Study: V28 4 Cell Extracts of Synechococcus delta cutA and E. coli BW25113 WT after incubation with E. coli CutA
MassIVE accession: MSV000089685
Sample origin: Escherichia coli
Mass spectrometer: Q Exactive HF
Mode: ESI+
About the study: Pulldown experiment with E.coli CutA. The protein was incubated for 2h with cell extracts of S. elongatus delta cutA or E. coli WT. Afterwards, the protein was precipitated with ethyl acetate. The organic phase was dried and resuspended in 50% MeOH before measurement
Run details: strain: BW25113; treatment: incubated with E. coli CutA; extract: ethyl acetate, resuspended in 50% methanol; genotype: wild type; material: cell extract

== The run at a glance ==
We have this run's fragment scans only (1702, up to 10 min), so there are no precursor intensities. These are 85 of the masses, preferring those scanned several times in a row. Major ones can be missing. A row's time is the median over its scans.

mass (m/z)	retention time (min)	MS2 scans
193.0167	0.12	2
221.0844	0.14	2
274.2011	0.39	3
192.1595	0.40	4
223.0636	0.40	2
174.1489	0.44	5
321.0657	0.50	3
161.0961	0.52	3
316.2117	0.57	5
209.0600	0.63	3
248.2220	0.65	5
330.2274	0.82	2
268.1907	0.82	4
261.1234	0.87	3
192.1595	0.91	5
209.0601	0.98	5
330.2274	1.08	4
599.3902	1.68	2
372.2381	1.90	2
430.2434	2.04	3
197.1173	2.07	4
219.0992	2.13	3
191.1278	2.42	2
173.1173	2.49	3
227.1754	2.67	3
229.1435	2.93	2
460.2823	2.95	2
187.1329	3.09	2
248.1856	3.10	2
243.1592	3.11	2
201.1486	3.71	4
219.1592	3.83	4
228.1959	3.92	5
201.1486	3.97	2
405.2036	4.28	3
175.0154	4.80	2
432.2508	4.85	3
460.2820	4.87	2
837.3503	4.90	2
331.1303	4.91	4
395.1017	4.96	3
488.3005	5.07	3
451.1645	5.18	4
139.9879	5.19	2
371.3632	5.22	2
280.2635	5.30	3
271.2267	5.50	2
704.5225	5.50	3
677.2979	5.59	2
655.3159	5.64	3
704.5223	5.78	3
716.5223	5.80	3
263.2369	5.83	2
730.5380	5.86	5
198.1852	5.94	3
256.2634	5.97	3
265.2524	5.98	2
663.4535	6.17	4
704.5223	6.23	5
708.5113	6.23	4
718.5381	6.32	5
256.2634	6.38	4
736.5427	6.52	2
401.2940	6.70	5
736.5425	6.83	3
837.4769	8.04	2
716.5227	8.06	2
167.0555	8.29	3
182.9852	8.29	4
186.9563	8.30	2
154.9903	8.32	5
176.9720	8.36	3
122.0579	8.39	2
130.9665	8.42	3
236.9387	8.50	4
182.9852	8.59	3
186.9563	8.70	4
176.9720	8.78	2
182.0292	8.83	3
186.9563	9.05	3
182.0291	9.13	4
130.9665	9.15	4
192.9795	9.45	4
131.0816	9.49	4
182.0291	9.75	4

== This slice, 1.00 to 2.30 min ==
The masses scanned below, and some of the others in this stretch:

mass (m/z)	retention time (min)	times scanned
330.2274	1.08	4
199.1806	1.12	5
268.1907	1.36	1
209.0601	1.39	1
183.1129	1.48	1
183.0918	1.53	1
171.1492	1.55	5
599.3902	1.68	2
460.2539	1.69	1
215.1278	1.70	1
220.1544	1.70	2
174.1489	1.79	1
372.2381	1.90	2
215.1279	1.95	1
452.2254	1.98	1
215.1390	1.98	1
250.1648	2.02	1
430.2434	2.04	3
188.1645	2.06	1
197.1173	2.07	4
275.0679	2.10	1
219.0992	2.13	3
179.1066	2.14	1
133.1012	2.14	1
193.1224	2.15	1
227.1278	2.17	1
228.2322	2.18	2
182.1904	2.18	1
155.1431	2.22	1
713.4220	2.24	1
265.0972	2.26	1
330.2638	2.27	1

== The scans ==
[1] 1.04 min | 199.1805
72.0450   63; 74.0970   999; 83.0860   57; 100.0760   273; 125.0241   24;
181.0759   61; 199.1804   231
Likely formula C11H22N2O ([M+H]+, ion C11H23N2O+).
Fragment ions:
- 199.1804 C11H23N2O+ (precursor)
- 100.0760 C5H10NO+
- 83.0860 C6H11+
- 74.0970 C4H12N+
- 72.0450 C3H6NO+
Candidates for C11H22N2O [M+H]+, with the chance of each:
- 3-cyclohexyl-1,1-diethylurea, CCN(CC)C(=O)NC1CCCCC1 (0.20)
- other (0.80)

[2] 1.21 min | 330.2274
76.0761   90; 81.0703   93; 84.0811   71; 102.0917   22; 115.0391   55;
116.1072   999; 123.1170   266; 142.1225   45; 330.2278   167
Likely formula C17H31NO5 ([M+H]+, ion C17H32NO5+).
Fragment ions:
- 330.2278 C17H32NO5+ (precursor)
- 142.1225 C8H16NO+
- 123.1170 C9H15+
- 116.1072 C6H14NO+
- 115.0391 C5H7O3+
- 84.0811 C5H10N+
- 81.0703 C6H9+
- 76.0761 C3H10NO+
Candidates for C17H31NO5 [M+H]+, with the chance of each:
- COCCN1C(C)(C)CC(OC(=O)CCCC(=O)O)CC1(C)C (in silico) (0.09)
- COCCN1C(C)(C)CC(OC(=O)CCC(=O)OC)CC1(C)C (in silico) (0.06)
- other (0.85)

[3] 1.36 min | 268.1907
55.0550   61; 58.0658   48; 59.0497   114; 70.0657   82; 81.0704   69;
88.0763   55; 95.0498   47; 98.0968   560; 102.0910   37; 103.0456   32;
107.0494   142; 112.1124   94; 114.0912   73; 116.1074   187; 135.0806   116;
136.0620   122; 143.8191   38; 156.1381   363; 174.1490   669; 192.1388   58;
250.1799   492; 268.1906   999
Likely formula C15H25NO3 ([M+H]+, ion C15H26NO3+). Class: Phenol ethers.
Fragment ions:
- 268.1906 C15H26NO3+ (precursor)
- 250.1799 C15H24NO2+
- 192.1388 C12H18NO+
- 174.1490 C9H20NO2+
- 156.1381 C9H18NO+
- 135.0806 C9H11O+
- 116.1074 C6H14NO+
- 114.0912 C6H12NO+
- 112.1124 C7H14N+
- 107.0494 C7H7O+
- 102.0910 C5H12NO+
- 98.0968 C6H12N+
- 95.0498 C6H7O+
- 88.0763 C4H10NO+
- 81.0704 C6H9+
- 70.0657 C4H8N+
- 59.0497 C3H7O+
- 58.0658 C3H8N+
- 55.0550 C4H7+
Candidates for C15H25NO3 [M+H]+, with the chance of each:
- CC(O)CN(CC(C)O)CC(C)Oc1ccccc1 (in silico) (0.14)
- CC(O)CN(CC(C)O)C(C)COc1ccccc1 (in silico) (0.05)
- other (0.81)

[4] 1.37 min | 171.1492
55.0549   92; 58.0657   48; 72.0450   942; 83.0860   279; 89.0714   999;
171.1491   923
Likely formula C9H18N2O ([M+H]+, ion C9H19N2O+).
Fragment ions:
- 171.1491 C9H19N2O+ (precursor)
- 89.0714 C3H9N2O+
- 83.0860 C6H11+
- 72.0450 C3H6NO+
- 58.0657 C3H8N+
- 55.0549 C4H7+
Candidates for C9H18N2O [M+H]+, with the chance of each:
- 3-Cyclohexyl-1,1-dimethylurea, CN(C)C(=O)NC1CCCCC1 (0.28)
- other (0.72)

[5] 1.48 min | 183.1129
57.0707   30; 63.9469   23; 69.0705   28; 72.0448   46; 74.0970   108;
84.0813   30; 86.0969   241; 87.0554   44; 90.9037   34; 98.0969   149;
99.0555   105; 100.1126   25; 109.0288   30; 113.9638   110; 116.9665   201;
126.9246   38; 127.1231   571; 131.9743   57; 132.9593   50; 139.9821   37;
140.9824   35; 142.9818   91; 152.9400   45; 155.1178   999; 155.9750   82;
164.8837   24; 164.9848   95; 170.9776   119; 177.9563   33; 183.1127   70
Ion formula C9H15N2O2+; adduct and structure open. Class: Carboxylic acids and derivatives.
Fragment ions:
- 183.1127 C9H15N2O2+ (precursor)
- 155.1178 C8H15N2O+
- 127.1231 C7H15N2+
- 99.0555 C4H7N2O+
- 98.0969 C6H12N+
- 87.0554 C3H7N2O+
- 86.0969 C5H12N+
- 74.0970 C4H12N+
- 72.0448 C3H6NO+
Candidates for C9H14N2O2 [M+H]+, with the chance of each:
- Cyclo(dehydroala-Leu), C=C1NC(=O)C(CC(C)C)NC1=O (0.22)
- Cyclo-(dehydroAla-Ile), C=C1NC(=O)C(C(C)CC)NC1=O (0.04)
- other (0.74)

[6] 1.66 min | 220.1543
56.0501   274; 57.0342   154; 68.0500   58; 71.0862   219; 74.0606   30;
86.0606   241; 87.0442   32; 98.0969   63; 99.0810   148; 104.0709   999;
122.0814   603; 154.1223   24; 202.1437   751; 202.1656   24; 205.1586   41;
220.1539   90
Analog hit: hexanoylhomoserine | CCCCCC(=O)NC(CCO)C(=O)O | [M+H]+ | delta +2.0157 | +H2. Likely C10H21NO4, observed as [M+H]+. The link is tentative.
Fragment ions:
- 220.1539 C10H22NO4+ (precursor)
- 202.1437 C10H20NO3+
- 154.1223 C9H16NO+
- 122.0814 C4H12NO3+
- 104.0709 C4H10NO2+
- 99.0810 C6H11O+
- 74.0606 C3H8NO+
- 71.0862 C5H11+
- 56.0501 C3H6N+

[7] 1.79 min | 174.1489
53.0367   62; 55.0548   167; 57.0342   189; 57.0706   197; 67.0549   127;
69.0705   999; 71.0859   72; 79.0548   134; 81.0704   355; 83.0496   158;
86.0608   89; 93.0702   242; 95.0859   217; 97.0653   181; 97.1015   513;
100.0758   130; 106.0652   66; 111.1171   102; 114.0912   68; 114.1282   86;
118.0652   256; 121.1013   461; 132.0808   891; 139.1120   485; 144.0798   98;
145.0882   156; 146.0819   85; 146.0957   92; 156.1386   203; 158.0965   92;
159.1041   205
Ion formula C9H20NO2+; adduct and structure open.
Fragment ions:
- 156.1386 C9H18NO+
- 139.1120 C9H15O+
- 121.1013 C9H13+
- 111.1171 C8H15+
- 97.1015 C7H13+
- 97.0653 C6H9O+
- 95.0859 C7H11+
- 93.0702 C7H9+
- 83.0496 C5H7O+
- 81.0704 C6H9+
- 79.0548 C6H7+
- 71.0859 C5H11+
- 69.0705 C5H9+
- 67.0549 C5H7+
- 57.0706 C4H9+
- 57.0342 C3H5O+
- 55.0548 C4H7+

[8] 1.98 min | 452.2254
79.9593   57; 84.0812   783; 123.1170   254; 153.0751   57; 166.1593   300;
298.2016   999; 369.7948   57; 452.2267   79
Tentatively COC(=O)CCC(=O)OCCN1C(C)(C)CC(OC(=O)CCC(=O)OC)CC1(C)C (C21H35NO8, [M+Na]+).
Fragment ions:
- 452.2267 C21H35NNaO8+ (precursor)
- 298.2016 C16H28NO4+
- 166.1593 C11H20N+
- 123.1170 C9H15+
- 84.0812 C5H10N+
Candidates for C21H35NO8 [M+Na]+, with the chance of each:
- COC(=O)CCC(=O)OCCN1C(C)(C)CC(OC(=O)CCC(=O)OC)CC1(C)C (0.51)
- other (0.49)

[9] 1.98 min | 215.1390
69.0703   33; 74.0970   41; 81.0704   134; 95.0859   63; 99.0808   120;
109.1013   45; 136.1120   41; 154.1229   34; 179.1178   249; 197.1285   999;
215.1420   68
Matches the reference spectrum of Dethiobiotin. Formula C10H18N2O3, ion [M+H]+, structure CC1NC(=O)NC1CCCCCC(=O)O.
Fragment ions:
- 215.1420 C10H19N2O3+ (precursor)
- 197.1285 C10H17N2O2+
- 179.1178 C10H15N2O+
- 154.1229 C9H16NO+
- 136.1120 C9H14N+
- 109.1013 C8H13+
- 95.0859 C7H11+
- 69.0703 C5H9+

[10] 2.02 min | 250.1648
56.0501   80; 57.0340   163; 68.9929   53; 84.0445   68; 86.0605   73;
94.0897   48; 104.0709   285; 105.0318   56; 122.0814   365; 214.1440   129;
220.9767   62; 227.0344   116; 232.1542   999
Likely formula C11H23NO5 ([M+H]+, ion C11H24NO5+).
Fragment ions:
- 232.1542 C11H22NO4+
- 214.1440 C11H20NO3+
- 122.0814 C4H12NO3+
- 104.0709 C4H10NO2+
- 86.0605 C4H8NO+
- 84.0445 C4H6NO+
- 57.0340 C3H5O+
- 56.0501 C3H6N+

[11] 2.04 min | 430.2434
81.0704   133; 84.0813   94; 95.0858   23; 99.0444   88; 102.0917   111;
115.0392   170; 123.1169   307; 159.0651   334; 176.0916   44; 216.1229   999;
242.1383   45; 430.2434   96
Elutes with scan 8, and together they fit one molecule, C21H35NO8, as [M+Na]+ there and [M+H]+ here. The ion is then C21H36NO8+.
Fragment ions:
- 430.2434 C21H36NO8+ (precursor)
- 242.1383 C12H20NO4+
- 216.1229 C10H18NO4+
- 176.0916 C7H14NO4+
- 159.0651 C7H11O4+
- 123.1169 C9H15+
- 115.0392 C5H7O3+
- 102.0917 C5H12NO+
- 99.0444 C5H7O2+
- 84.0813 C5H10N+
- 81.0704 C6H9+

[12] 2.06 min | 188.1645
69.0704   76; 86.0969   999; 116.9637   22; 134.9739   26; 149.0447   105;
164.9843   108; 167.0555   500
Likely formula C10H21NO2 ([M+H]+, ion C10H22NO2+).
Fragment ions:
- 86.0969 C5H12N+
- 69.0704 C5H9+

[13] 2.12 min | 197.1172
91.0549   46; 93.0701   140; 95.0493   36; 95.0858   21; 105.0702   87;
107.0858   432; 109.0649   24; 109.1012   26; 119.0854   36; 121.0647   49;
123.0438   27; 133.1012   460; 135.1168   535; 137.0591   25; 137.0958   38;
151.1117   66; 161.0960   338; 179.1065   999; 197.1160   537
Putatively Loliolide (C11H16O3, [M+H]+): CC1(C)CC(O)CC2(C)OC(=O)C=C12. Compound class: Organoheterocyclic compounds / Benzofurans.
Fragment ions:
- 197.1160 C11H17O3+ (precursor)
- 179.1065 C11H15O2+
- 161.0960 C11H13O+
- 151.1117 C10H15O+
- 137.0958 C9H13O+
- 137.0591 C8H9O2+
- 135.1168 C10H15+
- 133.1012 C10H13+
- 123.0438 C7H7O2+
- 121.0647 C8H9O+
- 119.0854 C9H11+
- 109.1012 C8H13+
- 109.0649 C7H9O+
- 107.0858 C8H11+
- 105.0702 C8H9+
- 95.0858 C7H11+
- 95.0493 C6H7O+
- 93.0701 C7H9+
- 91.0549 C7H7+

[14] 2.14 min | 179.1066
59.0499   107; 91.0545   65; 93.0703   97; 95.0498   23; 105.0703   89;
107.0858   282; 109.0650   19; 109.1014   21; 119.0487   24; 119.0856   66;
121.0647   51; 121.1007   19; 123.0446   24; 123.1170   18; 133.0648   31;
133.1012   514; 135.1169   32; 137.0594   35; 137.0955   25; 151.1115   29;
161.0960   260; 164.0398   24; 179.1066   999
Comes out with scan 13, and together they fit one molecule, C11H16O3, as [M+H]+ there and [M+H-H2O]+ here. So this ion is probably C11H15O2+.
Fragment ions:
- 179.1066 C11H15O2+ (precursor)
- 161.0960 C11H13O+
- 151.1115 C10H15O+
- 137.0955 C9H13O+
- 137.0594 C8H9O2+
- 135.1169 C10H15+
- 133.1012 C10H13+
- 133.0648 C9H9O+
- 123.0446 C7H7O2+
- 121.0647 C8H9O+
- 119.0856 C9H11+
- 119.0487 C8H7O+
- 109.1014 C8H13+
- 107.0858 C8H11+
- 105.0703 C8H9+
- 95.0498 C6H7O+
- 93.0703 C7H9+
- 91.0545 C7H7+
- 59.0499 C3H7O+

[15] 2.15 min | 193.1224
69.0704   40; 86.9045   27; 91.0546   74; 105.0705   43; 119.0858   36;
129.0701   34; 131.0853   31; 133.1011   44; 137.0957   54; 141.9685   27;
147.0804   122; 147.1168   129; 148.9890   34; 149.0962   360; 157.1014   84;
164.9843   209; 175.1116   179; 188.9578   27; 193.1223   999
Ion formula C12H17O2+; adduct and structure open.
Fragment ions:
- 193.1223 C12H17O2+ (precursor)
- 175.1116 C12H15O+
- 157.1014 C12H13+
- 149.0962 C10H13O+
- 147.1168 C11H15+
- 147.0804 C10H11O+
- 137.0957 C9H13O+
- 133.1011 C10H13+
- 131.0853 C10H11+
- 129.0701 C10H9+
- 119.0858 C9H11+
- 105.0705 C8H9+
- 91.0546 C7H7+
- 69.0704 C5H9+
Candidates for C12H16O2 [M+H]+, with the chance of each:
- Dimethylbenzylcarbinyl acetate, CC(=O)OC(C)(C)Cc1ccccc1 (0.23)
- 6-phenylhexanoic acid, O=C(O)CCCCCc1ccccc1 (0.04)
- other (0.73)

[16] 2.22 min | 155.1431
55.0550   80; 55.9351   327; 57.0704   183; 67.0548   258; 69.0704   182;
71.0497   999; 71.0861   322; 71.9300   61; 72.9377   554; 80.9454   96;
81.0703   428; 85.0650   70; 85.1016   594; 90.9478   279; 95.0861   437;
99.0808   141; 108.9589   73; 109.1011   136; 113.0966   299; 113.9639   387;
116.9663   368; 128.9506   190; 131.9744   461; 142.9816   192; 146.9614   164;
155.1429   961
Likely formula C10H18O ([M+H]+, ion C10H19O+).
Fragment ions:
- 155.1429 C10H19O+ (precursor)
- 113.0966 C7H13O+
- 109.1011 C8H13+
- 99.0808 C6H11O+
- 95.0861 C7H11+
- 85.1016 C6H13+
- 85.0650 C5H9O+
- 81.0703 C6H9+
- 71.0861 C5H11+
- 71.0497 C4H7O+
- 69.0704 C5H9+
- 67.0548 C5H7+
- 57.0704 C4H9+
- 55.0550 C4H7+

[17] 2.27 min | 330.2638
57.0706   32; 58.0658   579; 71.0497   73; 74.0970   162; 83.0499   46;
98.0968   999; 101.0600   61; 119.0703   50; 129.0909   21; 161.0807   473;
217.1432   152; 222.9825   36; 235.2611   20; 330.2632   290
Ion formula C18H36NO4+; adduct and structure open.
Fragment ions:
- 330.2632 C18H36NO4+ (precursor)
- 217.1432 C11H21O4+
- 161.0807 C7H13O4+
- 119.0703 C5H11O3+
- 101.0600 C5H9O2+
- 98.0968 C6H12N+
- 83.0499 C5H7O+
- 74.0970 C4H12N+
- 71.0497 C4H7O+
- 58.0658 C3H8N+

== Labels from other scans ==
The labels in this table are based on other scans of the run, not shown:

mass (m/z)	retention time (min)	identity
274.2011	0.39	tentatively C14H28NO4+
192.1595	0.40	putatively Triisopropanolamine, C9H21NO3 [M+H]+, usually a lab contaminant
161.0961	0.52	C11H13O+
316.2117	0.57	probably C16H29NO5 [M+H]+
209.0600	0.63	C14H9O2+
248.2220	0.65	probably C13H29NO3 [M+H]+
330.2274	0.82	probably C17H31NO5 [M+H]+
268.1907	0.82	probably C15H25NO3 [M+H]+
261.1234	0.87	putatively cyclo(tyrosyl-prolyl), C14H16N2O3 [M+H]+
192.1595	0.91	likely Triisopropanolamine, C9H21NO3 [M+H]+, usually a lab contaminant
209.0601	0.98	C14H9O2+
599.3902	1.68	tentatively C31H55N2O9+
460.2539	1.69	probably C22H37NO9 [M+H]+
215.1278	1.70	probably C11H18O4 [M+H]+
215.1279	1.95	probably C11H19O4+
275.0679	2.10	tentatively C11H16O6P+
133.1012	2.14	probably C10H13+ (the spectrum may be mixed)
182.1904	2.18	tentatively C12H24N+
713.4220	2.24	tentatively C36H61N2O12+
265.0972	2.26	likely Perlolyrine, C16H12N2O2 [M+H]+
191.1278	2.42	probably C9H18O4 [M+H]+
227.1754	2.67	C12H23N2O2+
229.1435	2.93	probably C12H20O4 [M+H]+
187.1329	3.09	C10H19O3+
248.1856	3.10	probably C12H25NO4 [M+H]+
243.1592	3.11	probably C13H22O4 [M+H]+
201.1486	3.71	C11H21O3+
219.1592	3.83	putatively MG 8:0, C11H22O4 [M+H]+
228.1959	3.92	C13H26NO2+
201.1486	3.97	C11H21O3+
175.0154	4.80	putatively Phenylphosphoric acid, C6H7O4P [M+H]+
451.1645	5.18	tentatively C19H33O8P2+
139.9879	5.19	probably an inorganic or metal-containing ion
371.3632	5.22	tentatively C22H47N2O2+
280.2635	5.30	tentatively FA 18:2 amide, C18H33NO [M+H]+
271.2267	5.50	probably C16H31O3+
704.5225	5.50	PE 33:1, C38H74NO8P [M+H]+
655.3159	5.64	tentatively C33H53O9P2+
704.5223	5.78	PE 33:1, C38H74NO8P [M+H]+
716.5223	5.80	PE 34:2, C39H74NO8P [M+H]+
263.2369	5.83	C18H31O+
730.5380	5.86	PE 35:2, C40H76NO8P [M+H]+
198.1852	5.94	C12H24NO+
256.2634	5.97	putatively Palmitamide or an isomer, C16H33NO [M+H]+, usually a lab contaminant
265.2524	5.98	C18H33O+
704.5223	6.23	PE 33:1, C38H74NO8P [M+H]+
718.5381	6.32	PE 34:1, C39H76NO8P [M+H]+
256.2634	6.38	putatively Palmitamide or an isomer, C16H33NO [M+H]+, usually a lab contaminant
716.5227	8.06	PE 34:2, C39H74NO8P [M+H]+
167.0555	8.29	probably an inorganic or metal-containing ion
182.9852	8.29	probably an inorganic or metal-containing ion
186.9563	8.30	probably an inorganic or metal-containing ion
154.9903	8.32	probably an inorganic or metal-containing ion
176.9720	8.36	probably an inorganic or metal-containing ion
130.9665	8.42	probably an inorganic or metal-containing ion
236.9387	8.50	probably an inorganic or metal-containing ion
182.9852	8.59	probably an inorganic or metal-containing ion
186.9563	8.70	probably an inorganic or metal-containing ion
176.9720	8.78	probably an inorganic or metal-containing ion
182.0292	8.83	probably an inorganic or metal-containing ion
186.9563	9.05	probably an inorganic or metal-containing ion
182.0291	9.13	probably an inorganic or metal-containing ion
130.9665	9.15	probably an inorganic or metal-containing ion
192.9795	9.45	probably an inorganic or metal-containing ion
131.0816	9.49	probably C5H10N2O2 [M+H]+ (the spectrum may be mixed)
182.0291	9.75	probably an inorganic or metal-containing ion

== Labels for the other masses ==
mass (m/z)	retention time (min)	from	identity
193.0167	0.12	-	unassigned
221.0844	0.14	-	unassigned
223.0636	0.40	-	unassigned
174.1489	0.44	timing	probably [M+H-H2O]+ of the molecule that gives 192.1595 (putatively Triisopropanolamine), usually a lab contaminant
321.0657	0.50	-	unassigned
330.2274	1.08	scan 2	probably C17H31NO5 [M+H]+
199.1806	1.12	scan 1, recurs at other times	probably C11H22N2O [M+H]+ (perhaps background, or a peak's tail)
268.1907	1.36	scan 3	probably C15H25NO3 [M+H]+
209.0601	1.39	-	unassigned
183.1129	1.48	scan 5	C9H15N2O2+
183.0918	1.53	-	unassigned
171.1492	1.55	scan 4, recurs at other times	probably C9H18N2O [M+H]+ (perhaps background, or a peak's tail)
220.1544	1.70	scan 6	probably C10H21NO4 [M+H]+
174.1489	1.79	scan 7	C9H20NO2+
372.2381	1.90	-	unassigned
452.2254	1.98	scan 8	tentatively COC(=O)CCC(=O)OCCN1C(C)(C)CC(OC(=O)CCC(=O)OC)CC1(C)C, C21H35NO8 [M+Na]+, usually a lab contaminant
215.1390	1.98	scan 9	putatively Dethiobiotin, C10H18N2O3 [M+H]+
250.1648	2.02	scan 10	probably C11H23NO5 [M+H]+
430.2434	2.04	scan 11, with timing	probably [M+H]+ of the molecule that gives 452.2254 (C21H35NO8), usually a lab contaminant
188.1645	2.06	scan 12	probably C10H21NO2 [M+H]+
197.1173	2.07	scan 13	putatively Loliolide, C11H16O3 [M+H]+
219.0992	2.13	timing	probably [M+Na]+ of the molecule that gives 197.1173 (putatively Loliolide)
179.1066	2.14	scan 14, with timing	probably [M+H-H2O]+ of the molecule that gives 197.1173 (putatively Loliolide)
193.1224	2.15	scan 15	C12H17O2+
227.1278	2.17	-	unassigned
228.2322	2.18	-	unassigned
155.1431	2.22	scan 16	probably C10H18O [M+H]+
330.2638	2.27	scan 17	C18H36NO4+
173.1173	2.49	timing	probably [M+H-H2O]+ of the molecule that gives 191.1278 (C9H18O4)
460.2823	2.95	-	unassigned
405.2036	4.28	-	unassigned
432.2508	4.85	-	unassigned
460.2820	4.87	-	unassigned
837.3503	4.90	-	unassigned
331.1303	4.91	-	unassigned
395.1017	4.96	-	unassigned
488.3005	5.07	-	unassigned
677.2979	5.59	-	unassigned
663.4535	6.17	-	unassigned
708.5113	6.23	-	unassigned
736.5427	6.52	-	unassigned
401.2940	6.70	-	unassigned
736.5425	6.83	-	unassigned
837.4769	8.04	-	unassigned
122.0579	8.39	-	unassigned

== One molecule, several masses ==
- At 0.40 min, 2 masses probably come from one molecule, putatively Triisopropanolamine (C9H21NO3), usually a lab contaminant: 192.1595 [M+H]+ and 174.1489 [M+H-H2O]+.
- At 1.98 min, 2 masses probably come from one molecule, tentatively COC(=O)CCC(=O)OCCN1C(C)(C)CC(OC(=O)CCC(=O)OC)CC1(C)C (C21H35NO8), usually a lab contaminant: 452.2254 [M+Na]+ and 430.2434 [M+H]+.
- At 2.07 min, 3 masses probably come from one molecule, putatively Loliolide (C11H16O3): 197.1173 [M+H]+, 219.0992 [M+Na]+ and 179.1066 [M+H-H2O]+.
- At 2.42 min, 2 masses probably come from one molecule, C9H18O4: 191.1278 [M+H]+ and 173.1173 [M+H-H2O]+.